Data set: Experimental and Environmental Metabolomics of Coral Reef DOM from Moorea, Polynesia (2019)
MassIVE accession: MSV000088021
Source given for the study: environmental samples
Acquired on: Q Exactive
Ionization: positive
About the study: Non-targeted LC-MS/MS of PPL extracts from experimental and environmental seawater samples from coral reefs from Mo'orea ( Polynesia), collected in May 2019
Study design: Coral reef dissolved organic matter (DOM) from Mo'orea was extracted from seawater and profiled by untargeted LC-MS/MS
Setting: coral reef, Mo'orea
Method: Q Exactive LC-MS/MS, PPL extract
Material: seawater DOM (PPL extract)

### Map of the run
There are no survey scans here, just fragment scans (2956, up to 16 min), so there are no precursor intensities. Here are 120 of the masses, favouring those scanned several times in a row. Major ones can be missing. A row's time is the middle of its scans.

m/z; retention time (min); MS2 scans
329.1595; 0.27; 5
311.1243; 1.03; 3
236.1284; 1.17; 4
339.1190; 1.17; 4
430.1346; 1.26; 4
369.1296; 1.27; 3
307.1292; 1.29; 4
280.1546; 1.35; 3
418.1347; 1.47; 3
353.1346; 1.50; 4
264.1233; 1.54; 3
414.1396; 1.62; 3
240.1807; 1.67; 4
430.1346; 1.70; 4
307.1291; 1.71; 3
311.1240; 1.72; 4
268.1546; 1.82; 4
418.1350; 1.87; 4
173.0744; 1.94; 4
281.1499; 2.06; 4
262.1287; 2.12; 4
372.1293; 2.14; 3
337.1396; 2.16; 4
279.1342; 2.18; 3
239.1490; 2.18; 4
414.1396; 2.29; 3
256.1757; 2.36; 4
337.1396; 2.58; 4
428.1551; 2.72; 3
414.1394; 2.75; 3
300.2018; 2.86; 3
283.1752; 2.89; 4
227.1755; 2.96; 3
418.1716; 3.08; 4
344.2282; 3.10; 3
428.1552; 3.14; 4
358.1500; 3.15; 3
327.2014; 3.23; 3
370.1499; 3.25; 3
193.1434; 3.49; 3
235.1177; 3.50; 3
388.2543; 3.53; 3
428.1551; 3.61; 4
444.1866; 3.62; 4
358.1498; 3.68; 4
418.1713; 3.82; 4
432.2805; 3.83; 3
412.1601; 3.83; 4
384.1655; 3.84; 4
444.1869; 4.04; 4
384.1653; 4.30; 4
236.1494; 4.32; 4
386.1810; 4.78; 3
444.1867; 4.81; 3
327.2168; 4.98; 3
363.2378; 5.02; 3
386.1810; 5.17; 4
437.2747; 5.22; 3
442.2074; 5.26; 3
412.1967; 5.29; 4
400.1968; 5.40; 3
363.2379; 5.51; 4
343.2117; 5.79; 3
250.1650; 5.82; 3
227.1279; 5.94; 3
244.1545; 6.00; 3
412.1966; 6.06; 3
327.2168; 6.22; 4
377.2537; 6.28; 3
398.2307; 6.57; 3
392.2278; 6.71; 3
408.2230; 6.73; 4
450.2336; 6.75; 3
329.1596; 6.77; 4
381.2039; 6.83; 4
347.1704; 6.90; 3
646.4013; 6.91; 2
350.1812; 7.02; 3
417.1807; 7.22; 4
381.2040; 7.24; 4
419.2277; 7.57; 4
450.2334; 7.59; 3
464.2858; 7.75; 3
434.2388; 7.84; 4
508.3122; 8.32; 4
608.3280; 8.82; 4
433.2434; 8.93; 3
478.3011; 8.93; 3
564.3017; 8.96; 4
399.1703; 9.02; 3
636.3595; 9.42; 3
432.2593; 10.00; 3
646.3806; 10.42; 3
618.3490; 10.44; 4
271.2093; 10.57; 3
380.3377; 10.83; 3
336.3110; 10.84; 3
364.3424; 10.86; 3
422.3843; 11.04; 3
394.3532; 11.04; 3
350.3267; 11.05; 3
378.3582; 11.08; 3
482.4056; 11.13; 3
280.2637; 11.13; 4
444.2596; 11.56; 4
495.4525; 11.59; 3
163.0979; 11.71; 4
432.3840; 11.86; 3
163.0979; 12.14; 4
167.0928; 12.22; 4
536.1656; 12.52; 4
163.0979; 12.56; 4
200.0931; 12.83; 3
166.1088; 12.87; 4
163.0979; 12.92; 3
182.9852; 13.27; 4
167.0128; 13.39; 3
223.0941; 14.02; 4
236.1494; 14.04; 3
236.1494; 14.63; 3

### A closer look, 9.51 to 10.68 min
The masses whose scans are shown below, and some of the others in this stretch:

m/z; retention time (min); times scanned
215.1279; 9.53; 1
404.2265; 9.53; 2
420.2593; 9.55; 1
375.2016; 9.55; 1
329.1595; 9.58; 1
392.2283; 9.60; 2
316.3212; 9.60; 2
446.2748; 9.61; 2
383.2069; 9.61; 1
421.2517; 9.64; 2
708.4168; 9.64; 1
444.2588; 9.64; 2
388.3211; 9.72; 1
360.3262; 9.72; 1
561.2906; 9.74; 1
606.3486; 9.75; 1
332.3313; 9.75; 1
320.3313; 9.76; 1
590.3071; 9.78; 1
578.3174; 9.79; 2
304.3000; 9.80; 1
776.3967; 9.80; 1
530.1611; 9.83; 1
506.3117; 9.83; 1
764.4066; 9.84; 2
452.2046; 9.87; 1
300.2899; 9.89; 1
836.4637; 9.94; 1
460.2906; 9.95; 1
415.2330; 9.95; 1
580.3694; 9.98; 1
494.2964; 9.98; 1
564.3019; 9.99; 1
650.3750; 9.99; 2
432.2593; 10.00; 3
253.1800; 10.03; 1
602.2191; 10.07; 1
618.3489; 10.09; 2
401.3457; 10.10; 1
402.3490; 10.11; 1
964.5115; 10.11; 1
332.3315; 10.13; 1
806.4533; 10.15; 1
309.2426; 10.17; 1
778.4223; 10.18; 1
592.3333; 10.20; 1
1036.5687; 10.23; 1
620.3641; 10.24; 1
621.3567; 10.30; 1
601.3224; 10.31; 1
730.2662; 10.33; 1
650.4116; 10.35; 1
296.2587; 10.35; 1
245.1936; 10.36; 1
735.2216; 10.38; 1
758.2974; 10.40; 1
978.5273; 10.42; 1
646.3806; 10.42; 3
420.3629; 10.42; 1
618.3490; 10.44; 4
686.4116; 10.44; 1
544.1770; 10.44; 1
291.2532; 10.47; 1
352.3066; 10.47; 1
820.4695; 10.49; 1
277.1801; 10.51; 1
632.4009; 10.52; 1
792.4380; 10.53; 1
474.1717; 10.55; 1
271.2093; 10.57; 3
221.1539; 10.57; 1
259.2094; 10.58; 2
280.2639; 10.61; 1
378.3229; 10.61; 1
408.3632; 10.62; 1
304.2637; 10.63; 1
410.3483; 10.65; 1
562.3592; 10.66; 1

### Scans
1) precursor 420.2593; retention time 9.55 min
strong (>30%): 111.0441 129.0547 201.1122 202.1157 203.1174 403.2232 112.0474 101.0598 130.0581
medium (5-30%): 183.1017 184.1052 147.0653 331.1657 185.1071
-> Ion C20H38NO8+, likely [M+NH4]+ of C20H34O8; structure open.

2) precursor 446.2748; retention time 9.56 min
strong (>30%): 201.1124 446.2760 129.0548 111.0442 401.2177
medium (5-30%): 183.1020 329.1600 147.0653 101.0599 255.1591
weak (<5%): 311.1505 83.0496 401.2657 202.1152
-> Ion formula probably C22H40NO8+.
Peak formulas, by exact mass: 101.0599 = C5H9O2+; 111.0442 = C6H7O2+; 147.0653 = C6H11O4+; 183.1020 = C10H15O3+; 201.1124 = C10H17O4+; 255.1591 = C14H23O4+; 329.1600 = C16H25O7+; 401.2177 = C20H33O8+; 446.2760 = C22H40NO8+ (precursor)

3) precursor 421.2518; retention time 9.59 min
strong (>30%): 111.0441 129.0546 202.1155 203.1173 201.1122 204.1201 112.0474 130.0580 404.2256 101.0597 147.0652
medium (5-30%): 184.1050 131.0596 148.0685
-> Reads as magnesium adduct ion (MgC18H39NO8+).

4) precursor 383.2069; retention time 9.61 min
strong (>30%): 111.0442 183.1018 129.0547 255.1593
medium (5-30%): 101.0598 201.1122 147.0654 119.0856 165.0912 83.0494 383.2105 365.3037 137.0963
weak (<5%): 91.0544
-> Ion formula probably C20H31O7+.
Peak formulas, by exact mass: 83.0494 = C5H7O+; 91.0544 = C7H7+; 101.0598 = C5H9O2+; 111.0442 = C6H7O2+; 119.0856 = C9H11+; 137.0963 = C9H13O+; 147.0654 = C6H11O4+; 165.0912 = C10H13O2+; 183.1018 = C10H15O3+; 201.1122 = C10H17O4+; 255.1593 = C14H23O4+; 383.2105 = C20H31O7+ (precursor)

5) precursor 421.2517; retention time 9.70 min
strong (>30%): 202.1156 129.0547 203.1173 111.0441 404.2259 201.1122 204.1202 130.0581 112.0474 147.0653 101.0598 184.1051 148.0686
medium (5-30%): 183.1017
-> Reads as magnesium adduct ion (MgC18H39NO8+).

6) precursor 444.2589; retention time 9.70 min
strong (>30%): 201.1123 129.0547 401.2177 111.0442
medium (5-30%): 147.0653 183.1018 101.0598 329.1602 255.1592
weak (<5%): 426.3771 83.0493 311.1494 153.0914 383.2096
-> Ion formula probably C22H38NO8+. Another ion of the same compound would help confirm this.
Peak formulas, by exact mass: 83.0493 = C5H7O+; 101.0598 = C5H9O2+; 111.0442 = C6H7O2+; 147.0653 = C6H11O4+; 183.1018 = C10H15O3+; 201.1123 = C10H17O4+; 255.1592 = C14H23O4+; 329.1602 = C16H25O7+; 401.2177 = C20H33O8+

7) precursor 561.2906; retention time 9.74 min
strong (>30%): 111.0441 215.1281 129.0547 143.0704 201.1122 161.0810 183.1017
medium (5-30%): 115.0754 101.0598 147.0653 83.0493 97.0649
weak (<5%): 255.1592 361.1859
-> Ion C27H45O12+, likely [M+H]+ of C27H44O12; structure open. Likely class: Carboxylic acids and derivatives.
Peak formulas, by exact mass: 83.0493 = C5H7O+; 97.0649 = C6H9O+; 101.0598 = C5H9O2+; 111.0441 = C6H7O2+; 115.0754 = C6H11O2+; 143.0704 = C7H11O3+; 147.0653 = C6H11O4+; 161.0810 = C7H13O4+; 183.1017 = C10H15O3+; 201.1122 = C10H17O4+; 215.1281 = C11H19O4+; 255.1592 = C14H23O4+; 361.1859 = C17H29O8+

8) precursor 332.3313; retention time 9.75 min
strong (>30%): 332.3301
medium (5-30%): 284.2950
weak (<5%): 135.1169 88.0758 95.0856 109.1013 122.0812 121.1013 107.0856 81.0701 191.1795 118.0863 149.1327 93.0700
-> Composition C23H42N+; not identified further. A better scan would help confirm this.

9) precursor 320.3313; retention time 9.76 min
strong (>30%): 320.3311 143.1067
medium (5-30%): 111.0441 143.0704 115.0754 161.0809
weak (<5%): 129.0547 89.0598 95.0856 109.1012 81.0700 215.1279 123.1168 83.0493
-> By mass alone: 115.0754 C6H11O2+, 111.0441 C6H7O2+, 109.1012 C8H13+, 95.0856 C7H11+, 89.0598 C4H9O2+, 81.0700 C6H9+.

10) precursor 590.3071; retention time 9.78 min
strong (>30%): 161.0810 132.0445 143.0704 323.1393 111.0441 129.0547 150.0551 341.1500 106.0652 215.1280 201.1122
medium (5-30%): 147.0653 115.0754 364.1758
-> Ion C30H44N3O9+, likely [M+NH4]+ of C30H40N2O9; structure open.
Peak formulas, by exact mass: 106.0652 = C7H8N+; 111.0441 = C6H7O2+; 115.0754 = C6H11O2+; 132.0445 = C8H6NO+; 143.0704 = C7H11O3+; 147.0653 = C6H11O4+; 150.0551 = C8H8NO2+; 161.0810 = C7H13O4+; 201.1122 = C10H17O4+; 215.1280 = C11H19O4+; 323.1393 = C19H19N2O3+; 341.1500 = C19H21N2O4+; 364.1758 = C19H26NO6+

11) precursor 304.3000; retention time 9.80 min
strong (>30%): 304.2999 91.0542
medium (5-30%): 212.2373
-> Benzododecinium, CCCCCCCCCCCC[N+](C)(C)Cc1ccccc1 or a close isomer (C21H38N, [M]+). Likely class: Benzene and substituted derivatives.
Peak formulas, by exact mass: 91.0542 = C7H7+; 212.2373 = C14H30N+; 304.2999 = C21H38N+ (precursor)

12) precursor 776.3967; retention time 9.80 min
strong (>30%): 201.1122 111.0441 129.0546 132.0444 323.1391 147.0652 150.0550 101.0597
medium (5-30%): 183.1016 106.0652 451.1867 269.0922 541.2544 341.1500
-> By mass alone: 147.0652 C6H11O4+, 111.0441 C6H7O2+, 106.0652 C7H8N+, 101.0597 C5H9O2+.

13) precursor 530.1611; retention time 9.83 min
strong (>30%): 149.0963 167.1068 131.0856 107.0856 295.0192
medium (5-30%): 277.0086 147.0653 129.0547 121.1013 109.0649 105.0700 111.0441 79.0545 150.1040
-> Formula candidates: C30H25FNO7+ 0.35. By mass alone: 167.1068 C10H15O2+, 149.0963 C10H13O+, 147.0653 C6H11O4+, 131.0856 C10H11+, 121.1013 C9H13+, 111.0441 C6H7O2+, 109.0649 C7H9O+, 107.0856 C8H11+, 105.0700 C8H9+, 79.0545 C6H7+.

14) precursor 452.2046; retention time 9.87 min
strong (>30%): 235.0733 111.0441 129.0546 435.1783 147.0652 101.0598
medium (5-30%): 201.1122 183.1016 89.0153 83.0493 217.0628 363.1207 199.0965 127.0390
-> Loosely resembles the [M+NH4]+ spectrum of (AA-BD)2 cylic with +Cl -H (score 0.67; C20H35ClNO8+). Formula candidates: C19H35NO9P+ 0.20; C24H31NNaO6+ 0.13. Precursor loses NH3 to 435.1783. By mass alone: 147.0652 C6H11O4+, 127.0390 C6H7O3+, 111.0441 C6H7O2+, 101.0598 C5H9O2+, 83.0493 C5H7O+.

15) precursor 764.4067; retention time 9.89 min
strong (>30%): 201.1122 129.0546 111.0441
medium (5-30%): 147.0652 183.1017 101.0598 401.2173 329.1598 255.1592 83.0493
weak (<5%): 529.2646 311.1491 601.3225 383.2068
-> Ion C36H62NO16+, likely [M+NH4]+ of C36H58O16; structure open.
Peak formulas, by exact mass: 83.0493 = C5H7O+; 101.0598 = C5H9O2+; 111.0441 = C6H7O2+; 147.0652 = C6H11O4+; 183.1017 = C10H15O3+; 201.1122 = C10H17O4+; 255.1592 = C14H23O4+; 329.1598 = C16H25O7+; 401.2173 = C20H33O8+; 529.2646 = C26H41O11+
Candidates for C36H58O16 [M+NH4]+, with the chance of each: O=C(O)CCCCC(=O)OCCCCOC(=O)CCCCC(=O)OCCCCOC(=O)CCCCC(=O)OCCCCOC(=O)CCCCC(=O)O (in silico) 16%; something else 84%

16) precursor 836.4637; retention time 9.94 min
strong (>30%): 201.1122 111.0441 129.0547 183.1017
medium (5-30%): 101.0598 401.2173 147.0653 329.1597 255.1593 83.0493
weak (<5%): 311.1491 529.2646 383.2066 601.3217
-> Ion C40H70NO17+, likely [M+NH4]+ of C40H66O17; structure open.
Peak formulas, by exact mass: 83.0493 = C5H7O+; 101.0598 = C5H9O2+; 111.0441 = C6H7O2+; 147.0653 = C6H11O4+; 183.1017 = C10H15O3+; 201.1122 = C10H17O4+; 255.1593 = C14H23O4+; 311.1491 = C16H23O6+; 329.1597 = C16H25O7+; 401.2173 = C20H33O8+
Candidates for C40H66O17 [M+NH4]+, with the chance of each: O=C(O)CCCCC(=O)OCCCCOC(=O)CCCCC(=O)OCCCCOC(=O)CCCCC(=O)OCCCCOC(=O)CCCCC(=O)OCCCCO (in silico) 20%; something else 80%

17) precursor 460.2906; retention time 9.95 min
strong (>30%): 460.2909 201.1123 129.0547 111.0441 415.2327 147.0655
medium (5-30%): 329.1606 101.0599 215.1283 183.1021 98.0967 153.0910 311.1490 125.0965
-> Ion formula probably C23H42NO8+.
Peak formulas, by exact mass: 101.0599 = C5H9O2+; 111.0441 = C6H7O2+; 125.0965 = C8H13O+; 147.0655 = C6H11O4+; 153.0910 = C9H13O2+; 183.1021 = C10H15O3+; 201.1123 = C10H17O4+; 215.1283 = C11H19O4+; 329.1606 = C16H25O7+; 415.2327 = C21H35O8+; 460.2909 = C23H42NO8+ (precursor)

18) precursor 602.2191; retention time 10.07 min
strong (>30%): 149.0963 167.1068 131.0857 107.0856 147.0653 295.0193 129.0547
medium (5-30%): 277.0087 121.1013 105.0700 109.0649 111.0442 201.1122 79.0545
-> Formula candidates: C21H42NNaO15P+ 0.17; C25H36N3O14+ 0.12; C27H41NO10PS+ 0.09. By mass alone: 167.1068 C10H15O2+, 149.0963 C10H13O+, 147.0653 C6H11O4+, 131.0857 C10H11+, 121.1013 C9H13+, 111.0442 C6H7O2+, 109.0649 C7H9O+, 107.0856 C8H11+, 105.0700 C8H9+, 79.0545 C6H7+.

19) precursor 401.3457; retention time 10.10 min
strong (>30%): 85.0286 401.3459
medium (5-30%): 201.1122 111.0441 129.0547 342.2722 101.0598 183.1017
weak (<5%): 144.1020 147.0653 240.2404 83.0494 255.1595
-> Composition C23H46NO4+; not identified further. Likely class: Fatty Acyls. What was isolated is the M+1 isotope of that ion.

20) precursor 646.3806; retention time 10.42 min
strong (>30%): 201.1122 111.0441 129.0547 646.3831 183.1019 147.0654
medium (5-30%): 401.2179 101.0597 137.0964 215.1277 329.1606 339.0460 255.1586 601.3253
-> Ion C32H56NO12+, likely [M+NH4]+ of C32H52O12; structure open.
Peak formulas, by exact mass: 101.0597 = C5H9O2+; 111.0441 = C6H7O2+; 137.0964 = C9H13O+; 147.0654 = C6H11O4+; 183.1019 = C10H15O3+; 201.1122 = C10H17O4+; 215.1277 = C11H19O4+; 255.1586 = C14H23O4+; 329.1606 = C16H25O7+; 401.2179 = C20H33O8+; 646.3831 = C32H56NO12+ (precursor)

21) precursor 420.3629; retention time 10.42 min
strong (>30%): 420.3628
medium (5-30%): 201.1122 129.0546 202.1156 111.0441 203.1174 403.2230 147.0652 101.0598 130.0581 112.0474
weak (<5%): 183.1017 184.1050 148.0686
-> By mass alone: 147.0652 C6H11O4+, 111.0441 C6H7O2+, 101.0598 C5H9O2+.

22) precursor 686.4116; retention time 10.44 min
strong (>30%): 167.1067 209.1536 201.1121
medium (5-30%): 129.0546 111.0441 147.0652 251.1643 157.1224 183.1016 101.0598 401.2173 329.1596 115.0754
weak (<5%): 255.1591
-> Ion C35H60NO12+, likely [M+NH4]+ of C35H56O12; structure open.
Peak formulas, by exact mass: 101.0598 = C5H9O2+; 111.0441 = C6H7O2+; 115.0754 = C6H11O2+; 147.0652 = C6H11O4+; 157.1224 = C9H17O2+; 167.1067 = C10H15O2+; 183.1016 = C10H15O3+; 201.1121 = C10H17O4+; 209.1536 = C13H21O2+; 251.1643 = C15H23O3+; 329.1596 = C16H25O7+; 401.2173 = C20H33O8+

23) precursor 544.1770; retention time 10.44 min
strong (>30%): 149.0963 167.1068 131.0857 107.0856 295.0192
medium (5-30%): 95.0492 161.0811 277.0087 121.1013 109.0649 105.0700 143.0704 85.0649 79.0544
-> Formula candidates: C18H36NNaO14P+ 0.18; C22H30N3O13+ 0.14. By mass alone: 167.1068 C10H15O2+, 161.0811 C7H13O4+, 149.0963 C10H13O+, 143.0704 C7H11O3+, 131.0857 C10H11+, 121.1013 C9H13+, 109.0649 C7H9O+, 107.0856 C8H11+, 105.0700 C8H9+, 95.0492 C6H7O+, 85.0649 C5H9O+, 79.0544 C6H7+.

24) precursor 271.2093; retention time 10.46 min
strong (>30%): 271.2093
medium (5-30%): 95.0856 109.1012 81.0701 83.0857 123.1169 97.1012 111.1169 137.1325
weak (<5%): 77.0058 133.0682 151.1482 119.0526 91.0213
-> Ion C16H31OS+, likely [M+H]+ of C16H30OS; structure open.
Peak formulas, by exact mass: 77.0058 = C2H5OS+; 81.0701 = C6H9+; 83.0857 = C6H11+; 91.0213 = C3H7OS+; 95.0856 = C7H11+; 97.1012 = C7H13+; 109.1012 = C8H13+; 111.1169 = C8H15+; 119.0526 = C5H11OS+; 123.1169 = C9H15+; 133.0682 = C6H13OS+; 137.1325 = C10H17+; 151.1482 = C11H19+; 271.2093 = C16H31OS+ (precursor)

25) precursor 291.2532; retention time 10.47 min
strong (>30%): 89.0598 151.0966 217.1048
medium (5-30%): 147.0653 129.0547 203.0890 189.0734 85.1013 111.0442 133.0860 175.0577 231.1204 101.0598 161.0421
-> Tentatively 2-[2-(2-decoxyethoxy)ethoxy]ethanol, CCCCCCCCCCOCCOCCOCCO or a related isomer (C16H34O4, [M+H]+).

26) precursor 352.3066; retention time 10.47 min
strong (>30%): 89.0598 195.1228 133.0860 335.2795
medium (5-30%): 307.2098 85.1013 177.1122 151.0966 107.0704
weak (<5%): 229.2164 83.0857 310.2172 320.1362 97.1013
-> Precursor loses NH3 to 335.2795. By mass alone: 151.0966 C6H15O4+, 133.0860 C6H13O3+, 107.0704 C4H11O3+, 89.0598 C4H9O2+, 85.1013 C6H13+.

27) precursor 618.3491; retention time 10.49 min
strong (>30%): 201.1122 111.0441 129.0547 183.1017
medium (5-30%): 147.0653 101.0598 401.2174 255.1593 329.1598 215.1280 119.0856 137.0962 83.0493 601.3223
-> Likely (AA-BD)3 cyclic, O=C1CCCCC(=O)OCCCCOC(=O)CCCCC(=O)OCCCCOC(=O)CCCCC(=O)OCCCCO1 (C30H48O12, [M+NH4]+).
Peak formulas, by exact mass: 83.0493 = C5H7O+; 101.0598 = C5H9O2+; 111.0441 = C6H7O2+; 119.0856 = C9H11+; 137.0962 = C9H13O+; 147.0653 = C6H11O4+; 183.1017 = C10H15O3+; 201.1122 = C10H17O4+; 215.1280 = C11H19O4+; 255.1593 = C14H23O4+; 329.1598 = C16H25O7+; 401.2174 = C20H33O8+; 601.3223 = C30H49O12+
Candidates for C30H48O12 [M+NH4]+, with the chance of each: (AA-BD)3 cyclic, O=C1CCCCC(=O)OCCCCOC(=O)CCCCC(=O)OCCCCOC(=O)CCCCC(=O)OCCCCO1 80%; something else 20%

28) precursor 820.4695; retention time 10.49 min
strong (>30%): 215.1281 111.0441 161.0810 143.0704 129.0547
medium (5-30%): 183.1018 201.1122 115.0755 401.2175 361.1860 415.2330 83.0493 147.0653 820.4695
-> Ion C40H70NO16+, likely [M+NH4]+ of C40H66O16; structure open.
Peak formulas, by exact mass: 83.0493 = C5H7O+; 111.0441 = C6H7O2+; 115.0755 = C6H11O2+; 143.0704 = C7H11O3+; 147.0653 = C6H11O4+; 161.0810 = C7H13O4+; 183.1018 = C10H15O3+; 201.1122 = C10H17O4+; 215.1281 = C11H19O4+; 361.1860 = C17H29O8+; 401.2175 = C20H33O8+; 415.2330 = C21H35O8+; 820.4695 = C40H70NO16+ (precursor)

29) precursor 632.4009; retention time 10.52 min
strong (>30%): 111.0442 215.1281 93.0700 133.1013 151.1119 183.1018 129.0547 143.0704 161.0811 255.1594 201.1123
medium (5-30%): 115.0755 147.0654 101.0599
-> Ion formula probably C32H58NO11+.
Peak formulas, by exact mass: 93.0700 = C7H9+; 101.0599 = C5H9O2+; 111.0442 = C6H7O2+; 115.0755 = C6H11O2+; 133.1013 = C10H13+; 143.0704 = C7H11O3+; 147.0654 = C6H11O4+; 151.1119 = C10H15O+; 161.0811 = C7H13O4+; 183.1018 = C10H15O3+; 201.1123 = C10H17O4+; 215.1281 = C11H19O4+; 255.1594 = C14H23O4+

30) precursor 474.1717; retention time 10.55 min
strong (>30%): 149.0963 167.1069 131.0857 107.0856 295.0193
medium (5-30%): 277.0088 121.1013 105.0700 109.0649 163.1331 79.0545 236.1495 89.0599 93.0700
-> By mass alone: 167.1069 C10H15O2+, 163.1331 C8H19O3+, 149.0963 C10H13O+, 131.0857 C10H11+, 121.1013 C9H13+, 109.0649 C7H9O+, 107.0856 C8H11+, 105.0700 C8H9+, 93.0700 C7H9+, 89.0599 C4H9O2+, 79.0545 C6H7+.

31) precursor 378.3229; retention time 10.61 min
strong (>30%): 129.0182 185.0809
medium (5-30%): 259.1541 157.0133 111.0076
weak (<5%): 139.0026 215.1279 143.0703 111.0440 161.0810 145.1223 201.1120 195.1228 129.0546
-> By mass alone: 157.0133 C6H5O5+, 129.0182 C5H5O4+, 111.0076 C5H3O3+.

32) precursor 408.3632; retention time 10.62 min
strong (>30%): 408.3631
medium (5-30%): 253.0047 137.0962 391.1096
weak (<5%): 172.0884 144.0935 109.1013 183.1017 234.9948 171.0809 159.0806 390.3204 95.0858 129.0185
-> By mass alone: 137.0962 C9H13O+, 109.1013 C8H13+.

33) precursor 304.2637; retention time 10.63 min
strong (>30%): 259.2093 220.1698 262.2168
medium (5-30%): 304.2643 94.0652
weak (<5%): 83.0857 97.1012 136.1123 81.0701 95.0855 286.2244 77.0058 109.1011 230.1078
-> Ion C20H34NO+, likely [M+H]+ of C20H33NO; structure open.
Peak formulas, by exact mass: 83.0857 = C6H11+; 94.0652 = C6H8N+; 97.1012 = C7H13+; 220.1698 = C14H22NO+; 262.2168 = C17H28NO+; 304.2643 = C20H34NO+ (precursor)

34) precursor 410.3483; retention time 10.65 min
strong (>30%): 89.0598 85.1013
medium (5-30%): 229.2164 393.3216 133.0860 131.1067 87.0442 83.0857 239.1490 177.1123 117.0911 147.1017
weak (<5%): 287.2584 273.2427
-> Tentatively 2-[2-[2-[2-(2-undecoxyethoxy)ethoxy]ethoxy]ethoxy]ethanol, CCCCCCCCCCCOCCOCCOCCOCCOCCO or a related isomer (C21H44O6, [M+NH4]+).
Peak formulas, by exact mass: 83.0857 = C6H11+; 85.1013 = C6H13+; 87.0442 = C4H7O2+; 117.0911 = C6H13O2+; 131.1067 = C7H15O2+; 147.1017 = C7H15O3+; 239.1490 = C10H23O6+; 393.3216 = C21H45O6+

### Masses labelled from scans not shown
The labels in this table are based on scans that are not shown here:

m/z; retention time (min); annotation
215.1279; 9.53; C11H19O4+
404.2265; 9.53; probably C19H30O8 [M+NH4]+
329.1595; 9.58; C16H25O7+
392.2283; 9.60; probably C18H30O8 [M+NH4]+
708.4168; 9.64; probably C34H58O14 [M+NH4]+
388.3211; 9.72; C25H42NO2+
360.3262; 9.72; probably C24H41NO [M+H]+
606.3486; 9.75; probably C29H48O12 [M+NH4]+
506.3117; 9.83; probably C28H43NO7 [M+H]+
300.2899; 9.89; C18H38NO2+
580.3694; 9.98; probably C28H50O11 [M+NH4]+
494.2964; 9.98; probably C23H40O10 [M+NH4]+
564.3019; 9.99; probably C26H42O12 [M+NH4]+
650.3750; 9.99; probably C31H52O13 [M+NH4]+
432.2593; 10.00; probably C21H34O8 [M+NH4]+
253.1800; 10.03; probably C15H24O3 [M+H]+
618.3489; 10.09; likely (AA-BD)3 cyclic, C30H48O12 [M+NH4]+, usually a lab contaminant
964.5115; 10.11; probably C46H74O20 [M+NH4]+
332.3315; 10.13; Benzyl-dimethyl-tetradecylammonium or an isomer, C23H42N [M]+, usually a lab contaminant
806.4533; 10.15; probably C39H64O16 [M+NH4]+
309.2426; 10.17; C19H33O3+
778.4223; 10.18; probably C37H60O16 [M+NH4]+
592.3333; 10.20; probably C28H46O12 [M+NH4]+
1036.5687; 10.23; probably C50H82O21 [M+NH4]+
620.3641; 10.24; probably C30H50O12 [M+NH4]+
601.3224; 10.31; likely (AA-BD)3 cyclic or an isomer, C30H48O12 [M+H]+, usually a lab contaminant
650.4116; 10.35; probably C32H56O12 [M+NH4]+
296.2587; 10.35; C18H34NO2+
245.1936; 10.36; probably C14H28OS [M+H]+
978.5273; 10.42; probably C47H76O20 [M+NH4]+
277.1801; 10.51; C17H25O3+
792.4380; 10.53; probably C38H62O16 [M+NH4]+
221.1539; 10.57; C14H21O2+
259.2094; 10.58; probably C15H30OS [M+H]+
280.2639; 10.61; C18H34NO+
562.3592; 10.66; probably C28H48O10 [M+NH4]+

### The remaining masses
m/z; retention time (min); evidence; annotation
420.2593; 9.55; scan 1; probably C20H34O8 [M+NH4]+
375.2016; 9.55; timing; probably [M+H]+ of the molecule that gives 392.2283 (C18H30O8)
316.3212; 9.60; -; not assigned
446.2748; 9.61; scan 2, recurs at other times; tentatively C22H40NO8+ (perhaps background, or a peak's tail)
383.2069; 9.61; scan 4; tentatively C20H31O7+
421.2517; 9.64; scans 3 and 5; probably a magnesium adduct ion
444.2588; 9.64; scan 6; tentatively C22H38NO8+
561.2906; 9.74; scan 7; probably C27H44O12 [M+H]+
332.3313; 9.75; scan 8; probably C23H42N+
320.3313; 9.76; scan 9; not assigned
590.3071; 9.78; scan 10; probably C30H40N2O9 [M+NH4]+
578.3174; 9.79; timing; probably [M+NH4]+ of the molecule that gives 561.2906 (C27H44O12)
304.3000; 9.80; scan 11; Benzododecinium or an isomer, C21H38N [M]+, usually a lab contaminant
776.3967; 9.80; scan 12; not assigned
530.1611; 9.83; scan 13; not assigned
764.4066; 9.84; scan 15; probably C36H58O16 [M+NH4]+
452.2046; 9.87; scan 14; not assigned
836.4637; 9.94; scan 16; probably C40H66O17 [M+NH4]+
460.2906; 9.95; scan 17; tentatively C23H42NO8+
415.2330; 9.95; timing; probably [M+H]+ of the molecule that gives 432.2593 (C21H34O8)
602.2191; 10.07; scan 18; not assigned
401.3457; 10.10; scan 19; perhaps an isotope peak of C23H46NO4+
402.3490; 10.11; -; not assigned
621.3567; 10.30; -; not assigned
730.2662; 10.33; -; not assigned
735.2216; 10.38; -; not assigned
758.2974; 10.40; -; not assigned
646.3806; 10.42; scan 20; probably C32H52O12 [M+NH4]+
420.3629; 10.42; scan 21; not assigned
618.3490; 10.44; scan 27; likely (AA-BD)3 cyclic, C30H48O12 [M+NH4]+, usually a lab contaminant
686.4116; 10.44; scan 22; probably C35H56O12 [M+NH4]+
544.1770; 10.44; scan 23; not assigned
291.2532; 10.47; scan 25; tentatively 2-[2-(2-decoxyethoxy)ethoxy]ethanol or an isomer, C16H34O4 [M+H]+, usually a lab contaminant
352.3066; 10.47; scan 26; not assigned
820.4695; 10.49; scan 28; probably C40H66O16 [M+NH4]+
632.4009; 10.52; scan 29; tentatively C32H58NO11+
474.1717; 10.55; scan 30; not assigned
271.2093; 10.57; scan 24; probably C16H30OS [M+H]+
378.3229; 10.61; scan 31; not assigned
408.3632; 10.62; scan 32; not assigned
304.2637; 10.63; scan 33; probably C20H33NO [M+H]+
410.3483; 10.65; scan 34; tentatively 2-[2-[2-[2-(2-undecoxyethoxy)ethoxy]ethoxy]ethoxy]ethanol or an isomer, C21H44O6 [M+NH4]+, usually a lab contaminant

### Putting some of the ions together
- At 9.60 min, 2 masses probably come from one molecule, C18H30O8: 392.2283 [M+NH4]+ and 375.2016 [M+H]+.
- At 9.74 min, 2 masses probably come from one molecule, C27H44O12: 561.2906 [M+H]+ and 578.3174 [M+NH4]+.
- At 10.00 min, 2 masses probably come from one molecule, C21H34O8: 432.2593 [M+NH4]+ and 415.2330 [M+H]+.